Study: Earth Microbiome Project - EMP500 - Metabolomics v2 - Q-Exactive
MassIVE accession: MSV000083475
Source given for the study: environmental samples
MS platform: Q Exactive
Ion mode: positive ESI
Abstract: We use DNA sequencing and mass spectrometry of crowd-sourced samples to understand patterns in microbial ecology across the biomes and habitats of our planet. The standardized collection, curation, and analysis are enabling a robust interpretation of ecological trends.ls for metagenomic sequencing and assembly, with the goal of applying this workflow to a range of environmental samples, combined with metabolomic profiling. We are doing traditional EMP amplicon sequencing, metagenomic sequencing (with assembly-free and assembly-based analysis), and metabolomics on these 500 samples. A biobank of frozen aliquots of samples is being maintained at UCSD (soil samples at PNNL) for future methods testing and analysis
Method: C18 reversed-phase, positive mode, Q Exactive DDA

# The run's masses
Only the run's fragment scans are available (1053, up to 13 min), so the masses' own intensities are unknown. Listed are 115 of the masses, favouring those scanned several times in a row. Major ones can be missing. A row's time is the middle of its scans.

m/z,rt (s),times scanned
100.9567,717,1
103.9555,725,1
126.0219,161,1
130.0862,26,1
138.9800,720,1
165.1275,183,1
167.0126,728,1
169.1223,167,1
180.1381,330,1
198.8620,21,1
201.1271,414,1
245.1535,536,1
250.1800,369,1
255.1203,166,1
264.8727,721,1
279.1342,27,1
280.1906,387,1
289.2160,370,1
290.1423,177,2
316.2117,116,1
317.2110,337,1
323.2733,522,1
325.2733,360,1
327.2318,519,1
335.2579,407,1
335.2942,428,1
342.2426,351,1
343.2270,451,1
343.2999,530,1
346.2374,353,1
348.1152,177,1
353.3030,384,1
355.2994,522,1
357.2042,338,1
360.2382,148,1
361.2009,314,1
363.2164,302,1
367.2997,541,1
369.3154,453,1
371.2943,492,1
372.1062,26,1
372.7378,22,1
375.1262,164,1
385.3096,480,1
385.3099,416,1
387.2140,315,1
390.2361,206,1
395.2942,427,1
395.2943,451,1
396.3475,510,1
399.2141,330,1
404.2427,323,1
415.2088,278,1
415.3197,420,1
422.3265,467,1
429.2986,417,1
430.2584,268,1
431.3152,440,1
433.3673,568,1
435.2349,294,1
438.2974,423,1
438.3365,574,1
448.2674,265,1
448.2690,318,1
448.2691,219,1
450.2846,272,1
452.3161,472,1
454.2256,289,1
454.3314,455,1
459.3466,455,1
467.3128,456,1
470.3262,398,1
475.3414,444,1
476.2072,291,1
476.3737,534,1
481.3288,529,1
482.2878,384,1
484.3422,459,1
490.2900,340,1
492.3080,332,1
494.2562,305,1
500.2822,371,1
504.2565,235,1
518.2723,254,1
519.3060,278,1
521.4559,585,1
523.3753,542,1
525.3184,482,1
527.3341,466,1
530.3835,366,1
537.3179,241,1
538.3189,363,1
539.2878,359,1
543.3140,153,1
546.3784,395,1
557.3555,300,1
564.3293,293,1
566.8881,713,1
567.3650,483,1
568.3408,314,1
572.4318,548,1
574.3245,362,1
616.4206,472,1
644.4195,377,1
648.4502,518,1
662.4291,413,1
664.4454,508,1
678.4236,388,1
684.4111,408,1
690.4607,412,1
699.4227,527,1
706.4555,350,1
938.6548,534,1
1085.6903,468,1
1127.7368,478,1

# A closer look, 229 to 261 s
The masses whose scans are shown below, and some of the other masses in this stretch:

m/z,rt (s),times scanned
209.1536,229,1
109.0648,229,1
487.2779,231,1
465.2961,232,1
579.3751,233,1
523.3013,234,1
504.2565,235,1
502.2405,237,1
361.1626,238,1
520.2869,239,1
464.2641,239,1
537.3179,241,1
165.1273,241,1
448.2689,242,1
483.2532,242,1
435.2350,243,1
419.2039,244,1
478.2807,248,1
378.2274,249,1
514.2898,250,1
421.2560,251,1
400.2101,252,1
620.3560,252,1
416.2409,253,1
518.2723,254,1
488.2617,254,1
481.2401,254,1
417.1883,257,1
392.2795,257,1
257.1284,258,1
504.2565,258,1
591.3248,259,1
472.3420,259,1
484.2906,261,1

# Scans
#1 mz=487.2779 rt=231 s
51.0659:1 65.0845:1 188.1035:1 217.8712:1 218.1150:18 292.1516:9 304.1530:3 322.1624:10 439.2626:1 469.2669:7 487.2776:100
Likely formula C25H40N2O6 ([M+Na]+, ion C25H40N2NaO6+). This ion alone may not settle the call. (p = 0.79).
Peaks:
218.1150 C11H17NNaO2+
292.1516 C14H23NNaO4+
322.1624 C15H25NNaO5+
469.2669 C25H38N2NaO5+ loss of H2O
487.2776 C25H40N2NaO6+ (precursor)

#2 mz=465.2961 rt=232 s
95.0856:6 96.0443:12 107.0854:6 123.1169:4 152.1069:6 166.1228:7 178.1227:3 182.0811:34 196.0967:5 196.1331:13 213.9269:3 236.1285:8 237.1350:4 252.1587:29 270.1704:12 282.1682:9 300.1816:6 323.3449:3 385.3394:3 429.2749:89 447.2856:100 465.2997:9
Comes out with scan 1, and together they fit one molecule, C25H40N2O6, as [M+Na]+ there and [M+H]+ here. The ion is then C25H41N2O6+.
Peaks:
95.0856 C7H11+
96.0443 C5H6NO+
107.0854 C8H11+
152.1069 C9H14NO+
166.1228 C10H16NO+
182.0811 C9H12NO3+
196.0967 C10H14NO3+
196.1331 C11H18NO2+
236.1285 C13H18NO3+
252.1587 C14H22NO3+
270.1704 C14H24NO4+
429.2749 C25H37N2O4+ loss of 2 H2O
447.2856 C25H39N2O5+ loss of H2O
465.2997 C25H41N2O6+ (precursor)

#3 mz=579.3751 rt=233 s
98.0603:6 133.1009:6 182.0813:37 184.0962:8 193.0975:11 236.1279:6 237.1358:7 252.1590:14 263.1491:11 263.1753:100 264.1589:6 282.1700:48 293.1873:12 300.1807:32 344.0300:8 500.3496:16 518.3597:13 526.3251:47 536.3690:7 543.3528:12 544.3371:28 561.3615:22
Likely formula C30H50N4O7 ([M+H]+, ion C30H51N4O7+). (p = 0.83).
Peaks:
98.0603 C5H8NO+
182.0813 C9H12NO3+
184.0962 C9H14NO3+
193.0975 C10H13N2O2+
236.1279 C13H18NO3+
252.1590 C14H22NO3+
263.1491 C12H23O6+
263.1753 C15H23N2O2+
264.1589 C15H22NO3+
282.1700 C15H24NO4+
300.1807 C15H26NO5+
500.3496 C29H46N3O4+ loss of CH5NO3
518.3597 C29H48N3O5+ loss of CH3NO2
536.3690 C29H50N3O6+ loss of HNCO
543.3528 C30H47N4O5+ loss of 2 H2O
544.3371 C30H46N3O6+ loss of H2O + NH3

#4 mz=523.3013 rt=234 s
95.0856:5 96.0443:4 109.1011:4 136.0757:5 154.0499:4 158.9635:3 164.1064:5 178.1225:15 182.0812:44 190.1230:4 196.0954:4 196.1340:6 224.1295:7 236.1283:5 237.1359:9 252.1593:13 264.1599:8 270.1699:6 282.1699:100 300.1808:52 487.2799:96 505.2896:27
Tentative composition C27H43N2O8+. (p = 0.79).
Peaks:
95.0856 C7H11+
136.0757 C8H10NO+
154.0499 C7H8NO3+
164.1064 C10H14NO+
178.1225 C11H16NO+
182.0812 C9H12NO3+
190.1230 C12H16NO+
196.1340 C11H18NO2+
236.1283 C13H18NO3+
252.1593 C14H22NO3+
264.1599 C15H22NO3+
270.1699 C14H24NO4+
282.1699 C15H24NO4+
300.1808 C15H26NO5+
487.2799 C27H39N2O6+ loss of 2 H2O
505.2896 C27H41N2O7+ loss of H2O

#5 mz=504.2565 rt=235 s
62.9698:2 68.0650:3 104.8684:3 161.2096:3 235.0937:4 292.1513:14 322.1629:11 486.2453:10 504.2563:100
Tentative composition C25H39NNaO8+. (p = 0.69).
Peaks:
235.0937 C11H16NaO4+
292.1513 C14H23NNaO4+
322.1629 C15H25NNaO5+
486.2453 C25H37NNaO7+ loss of H2O
504.2563 C25H39NNaO8+ (precursor)

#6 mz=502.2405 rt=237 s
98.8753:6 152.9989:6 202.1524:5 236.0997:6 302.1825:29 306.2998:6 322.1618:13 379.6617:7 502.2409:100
The ion is C25H37NNaO8+. This ion alone may not settle the call.

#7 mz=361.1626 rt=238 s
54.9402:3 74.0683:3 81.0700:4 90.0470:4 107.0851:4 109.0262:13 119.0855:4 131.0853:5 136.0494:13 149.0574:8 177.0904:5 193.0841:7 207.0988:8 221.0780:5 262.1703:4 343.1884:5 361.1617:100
Tentative composition C18H26NaO6+. A better scan would help confirm this. (p = 0.81).
Peaks:
81.0700 C6H9+
90.0470 C7H6+•
107.0851 C8H11+
109.0262 C4H6NaO2+
119.0855 C9H11+
131.0853 C10H11+
149.0574 C7H10NaO2+
177.0904 C11H13O2+
193.0841 C9H14NaO3+
207.0988 C10H16NaO3+
221.0780 C10H14NaO4+
361.1617 C18H26NaO6+ (precursor)
Chance of each structure for C18H26O6 [M+Na]+:
O=C(O)CC1CCC2(CC1)OOC1(OO2)C2CC3CC(C2)CC1C3: 0.10
not listed: 0.90

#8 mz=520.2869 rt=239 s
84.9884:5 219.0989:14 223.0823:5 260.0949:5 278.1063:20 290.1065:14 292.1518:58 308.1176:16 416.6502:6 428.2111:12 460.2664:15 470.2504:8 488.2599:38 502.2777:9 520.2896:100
Mass differences fit H2O to 502.2777, CH4O to 488.2599, C2H4O2 to 460.2664.

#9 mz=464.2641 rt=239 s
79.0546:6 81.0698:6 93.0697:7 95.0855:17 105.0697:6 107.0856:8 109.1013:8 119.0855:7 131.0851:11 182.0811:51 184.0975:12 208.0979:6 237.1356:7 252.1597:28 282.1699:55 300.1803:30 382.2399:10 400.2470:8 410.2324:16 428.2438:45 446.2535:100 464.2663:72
Likely formula C25H37NO7 ([M+H]+, ion C25H38NO7+). (p = 0.74).
Peaks:
79.0546 C6H7+
81.0698 C6H9+
93.0697 C7H9+
95.0855 C7H11+
105.0697 C8H9+
107.0856 C8H11+
109.1013 C8H13+
119.0855 C9H11+
131.0851 C10H11+
182.0811 C9H12NO3+
184.0975 C9H14NO3+
252.1597 C14H22NO3+
282.1699 C15H24NO4+
300.1803 C15H26NO5+
400.2470 C24H34NO4+ loss of CH2O2 + H2O
410.2324 C25H32NO4+ loss of 3 H2O
428.2438 C25H34NO5+ loss of 2 H2O
446.2535 C25H36NO6+ loss of H2O
464.2663 C25H38NO7+ (precursor)

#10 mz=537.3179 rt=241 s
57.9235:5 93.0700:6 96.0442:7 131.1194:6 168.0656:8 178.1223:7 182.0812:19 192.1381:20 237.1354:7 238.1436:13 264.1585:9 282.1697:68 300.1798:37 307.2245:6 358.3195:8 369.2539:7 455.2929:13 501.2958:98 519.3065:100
Mass differences fit H2O to 519.3065, 2 H2O to 501.2958. Small ions: 168.0656 C8H10NO3+, 96.0442 C5H6NO+, 93.0700 C7H9+. Ranked ion formulas (unconfirmed): C28H45N2O8+, score 0.47.

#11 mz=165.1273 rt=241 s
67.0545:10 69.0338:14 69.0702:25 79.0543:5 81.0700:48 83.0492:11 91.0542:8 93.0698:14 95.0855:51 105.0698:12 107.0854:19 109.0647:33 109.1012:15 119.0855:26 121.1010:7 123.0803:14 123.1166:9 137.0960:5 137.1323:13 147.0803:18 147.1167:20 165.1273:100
The ion is C11H17O+. (p = 1.00).
Peaks:
67.0545 C5H7+ loss of C6H10O
69.0338 C4H5O+ loss of C7H12
69.0702 C5H9+ loss of C6H8O
79.0543 C6H7+ loss of C5H10O
81.0700 C6H9+ loss of C5H8O
83.0492 C5H7O+ loss of C6H10
91.0542 C7H7+ loss of C4H10O
93.0698 C7H9+ loss of C4H8O
95.0855 C7H11+ loss of C4H6O
105.0698 C8H9+ loss of C3H8O
107.0854 C8H11+ loss of C3H6O
109.0647 C7H9O+ loss of C4H8
109.1012 C8H13+ loss of C3H4O
119.0855 C9H11+ loss of C2H6O
123.0803 C8H11O+ loss of C3H6
137.0960 C9H13O+ loss of C2H4
137.1323 C10H17+ loss of CO
147.1167 C11H15+ loss of H2O
165.1273 C11H17O+ (precursor)

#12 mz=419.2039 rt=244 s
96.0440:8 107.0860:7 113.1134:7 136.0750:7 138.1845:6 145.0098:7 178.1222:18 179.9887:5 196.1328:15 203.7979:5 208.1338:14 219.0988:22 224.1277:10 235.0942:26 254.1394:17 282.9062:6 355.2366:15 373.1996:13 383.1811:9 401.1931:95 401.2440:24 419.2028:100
Tentative composition C21H32NaO7+. This ion alone may not settle the call. (p = 0.83).
Peaks:
107.0860 C8H11+
145.0098 C3H6NaO5+
219.0988 C11H16NaO3+
235.0942 C11H16NaO4+
401.1931 C21H30NaO6+ loss of H2O
419.2028 C21H32NaO7+ (precursor)

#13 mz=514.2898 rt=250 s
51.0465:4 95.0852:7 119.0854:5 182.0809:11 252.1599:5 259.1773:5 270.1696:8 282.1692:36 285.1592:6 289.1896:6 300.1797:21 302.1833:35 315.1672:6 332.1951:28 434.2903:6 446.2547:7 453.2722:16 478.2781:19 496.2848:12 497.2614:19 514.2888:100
Small ions: 119.0854 C9H11+, 95.0852 C7H11+.

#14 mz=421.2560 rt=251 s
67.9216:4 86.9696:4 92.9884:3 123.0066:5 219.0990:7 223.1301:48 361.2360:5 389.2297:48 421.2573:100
Likely formula C22H38O6 ([M+Na]+, ion C22H38NaO6+). (p = 0.94).
Peaks:
219.0990 C11H16NaO3+
223.1301 C11H20NaO3+
389.2297 C21H34NaO5+ loss of CH4O
421.2573 C22H38NaO6+ (precursor)

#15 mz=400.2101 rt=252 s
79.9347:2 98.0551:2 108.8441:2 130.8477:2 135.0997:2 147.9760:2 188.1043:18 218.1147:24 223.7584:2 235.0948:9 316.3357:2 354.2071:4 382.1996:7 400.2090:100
Tentative composition C21H31NNaO5+. This ion alone may not settle the call. (p = 0.82).
Peaks:
188.1043 C10H15NNaO+
218.1147 C11H17NNaO2+
235.0948 C11H16NaO4+
382.1996 C21H29NNaO4+ loss of H2O
400.2090 C21H31NNaO5+ (precursor)

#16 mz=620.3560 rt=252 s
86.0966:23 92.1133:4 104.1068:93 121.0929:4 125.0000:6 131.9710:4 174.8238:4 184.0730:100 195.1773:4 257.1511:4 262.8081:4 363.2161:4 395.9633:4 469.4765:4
Tentative composition C30H55NO10P+. (p = 0.74). Class: Glycerophospholipids.
Peaks:
86.0966 C5H12N+
104.1068 C5H14NO+
125.0000 C2H6O4P+
184.0730 C5H15NO4P+
363.2161 C21H31O5+

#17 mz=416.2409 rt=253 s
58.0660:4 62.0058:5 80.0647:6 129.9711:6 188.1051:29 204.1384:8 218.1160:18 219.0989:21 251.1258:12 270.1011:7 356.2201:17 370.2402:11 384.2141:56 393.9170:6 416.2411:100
Tentative composition C22H35NNaO5+. (p = 0.61).
Peaks:
58.0660 C3H8N+
188.1051 C10H15NNaO+
204.1384 C13H18NO+
218.1160 C11H17NNaO2+
219.0989 C11H16NaO3+
251.1258 C12H20NaO4+
356.2201 C20H31NNaO3+ loss of C2H4O2
384.2141 C21H31NNaO4+ loss of CH4O
416.2411 C22H35NNaO5+ (precursor)

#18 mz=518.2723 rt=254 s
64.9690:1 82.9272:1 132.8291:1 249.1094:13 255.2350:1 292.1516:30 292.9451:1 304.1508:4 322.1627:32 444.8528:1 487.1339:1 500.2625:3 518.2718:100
Likely formula C26H41NO8 ([M+Na]+, ion C26H41NNaO8+). (p = 0.91).
Peaks:
249.1094 C12H18NaO4+
292.1516 C14H23NNaO4+
322.1627 C15H25NNaO5+
500.2625 C26H39NNaO7+ loss of H2O
518.2718 C26H41NNaO8+ (precursor)

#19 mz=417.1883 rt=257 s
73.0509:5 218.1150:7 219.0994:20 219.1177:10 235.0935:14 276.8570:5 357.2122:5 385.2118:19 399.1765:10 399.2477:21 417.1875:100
Likely formula C21H30O7 ([M+Na]+, ion C21H30NaO7+). (p = 0.78).
Peaks:
219.0994 C11H16NaO3+
219.1177 C17H15+
235.0935 C11H16NaO4+
399.1765 C21H28NaO6+ loss of H2O
417.1875 C21H30NaO7+ (precursor)

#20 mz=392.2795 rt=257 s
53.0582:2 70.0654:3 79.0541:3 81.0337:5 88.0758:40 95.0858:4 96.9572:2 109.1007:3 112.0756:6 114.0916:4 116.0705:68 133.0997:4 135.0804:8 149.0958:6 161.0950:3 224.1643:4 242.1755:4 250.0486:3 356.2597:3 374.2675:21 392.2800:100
The ion is C23H38NO4+. (p = 0.93). Class: Prenol lipids.
Peaks:
70.0654 C4H8N+
79.0541 C6H7+
81.0337 C5H5O+
88.0758 C4H10NO+
95.0858 C7H11+
109.1007 C8H13+
112.0756 C6H10NO+
114.0916 C6H12NO+
116.0705 C5H10NO2+
135.0804 C9H11O+
149.0958 C10H13O+
224.1643 C13H22NO2+
242.1755 C13H24NO3+
392.2800 C23H38NO4+ (precursor)

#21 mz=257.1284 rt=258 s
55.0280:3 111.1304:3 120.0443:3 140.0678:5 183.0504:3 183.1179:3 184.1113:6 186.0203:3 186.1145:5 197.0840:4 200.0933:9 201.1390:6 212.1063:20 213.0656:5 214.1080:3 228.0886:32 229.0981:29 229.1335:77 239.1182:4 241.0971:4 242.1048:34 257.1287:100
The ion is C15H17N2O2+. (p = 1.00).
Peaks:
120.0443 C7H6NO+
184.1113 C13H14N+ loss of C2H3NO2
201.1390 C13H17N2+ loss of C2O2
212.1063 C14H14NO+ loss of CH3NO
213.0656 C12H9N2O2+ loss of C3H8
228.0886 C13H12N2O2+•
229.1335 C14H17N2O+ loss of CO
239.1182 C15H15N2O+ loss of H2O
241.0971 C14H13N2O2+ loss of CH4
242.1048 C14H14N2O2+•
257.1287 C15H17N2O2+ (precursor)

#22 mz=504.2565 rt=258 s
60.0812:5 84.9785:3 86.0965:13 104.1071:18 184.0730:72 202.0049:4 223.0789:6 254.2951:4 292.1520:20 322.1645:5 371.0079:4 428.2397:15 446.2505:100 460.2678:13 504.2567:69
Mass differences fit CO2 to 460.2678. Ranked ion formulas (unconfirmed): C25H39NNaO8+, score 0.56; C20H43NO11P+, score 0.44. The first would be C25H39NO8 as [M+Na]+. Under C25H39NNaO8+: fragments: 460.2678 C24H39NNaO6+, 446.2505 C23H37NNaO6+, 428.2397 C23H35NNaO5+, 322.1645 C17H24NO5+, 292.1520 C14H23NNaO4+, 104.1071 C5H14NO+, 86.0965 C5H12N+, 60.0812 C3H10N+.

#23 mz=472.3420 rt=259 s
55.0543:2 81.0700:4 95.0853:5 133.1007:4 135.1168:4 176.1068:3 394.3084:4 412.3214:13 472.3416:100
The ion is C29H46NO4+. (p = 0.99). Class: Steroids and steroid derivatives.
Peaks:
55.0543 C4H7+
81.0700 C6H9+
95.0853 C7H11+
176.1068 C11H14NO+
394.3084 C24H42O4+•
412.3214 C27H42NO2+ loss of C2H4O2
472.3416 C29H46NO4+ (precursor)

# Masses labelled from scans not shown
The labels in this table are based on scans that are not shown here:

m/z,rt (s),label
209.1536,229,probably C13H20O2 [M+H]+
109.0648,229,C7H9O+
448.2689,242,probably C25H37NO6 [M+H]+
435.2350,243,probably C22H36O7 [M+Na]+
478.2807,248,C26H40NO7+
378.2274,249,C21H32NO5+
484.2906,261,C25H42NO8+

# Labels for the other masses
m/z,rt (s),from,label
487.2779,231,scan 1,probably C25H40N2O6 [M+Na]+
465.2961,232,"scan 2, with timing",probably [M+H]+ of the molecule that gives 487.2779 (C25H40N2O6)
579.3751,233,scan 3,probably C30H50N4O7 [M+H]+
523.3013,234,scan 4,tentatively C27H43N2O8+
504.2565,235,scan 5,tentatively C25H39NNaO8+
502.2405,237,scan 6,probably C25H37NNaO8+
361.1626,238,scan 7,tentatively C18H26NaO6+
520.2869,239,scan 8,no label
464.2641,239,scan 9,probably C25H37NO7 [M+H]+
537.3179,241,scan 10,no label
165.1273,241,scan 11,C11H17O+
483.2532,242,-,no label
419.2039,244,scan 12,tentatively C21H32NaO7+
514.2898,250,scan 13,no label
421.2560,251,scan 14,probably C22H38O6 [M+Na]+
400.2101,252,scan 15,tentatively C21H31NNaO5+
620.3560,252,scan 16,tentatively C30H55NO10P+
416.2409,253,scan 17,tentatively C22H35NNaO5+
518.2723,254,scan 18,probably C26H41NO8 [M+Na]+
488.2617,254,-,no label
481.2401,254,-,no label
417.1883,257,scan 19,probably C21H30O7 [M+Na]+
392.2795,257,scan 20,C23H38NO4+
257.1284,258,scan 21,C15H17N2O2+
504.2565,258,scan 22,no label
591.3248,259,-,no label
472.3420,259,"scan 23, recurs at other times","C29H46NO4+ (perhaps background, or a peak's tail)"

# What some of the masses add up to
- At 231 s, 2 masses probably come from one molecule, C25H40N2O6: 487.2779 [M+Na]+ and 465.2961 [M+H]+.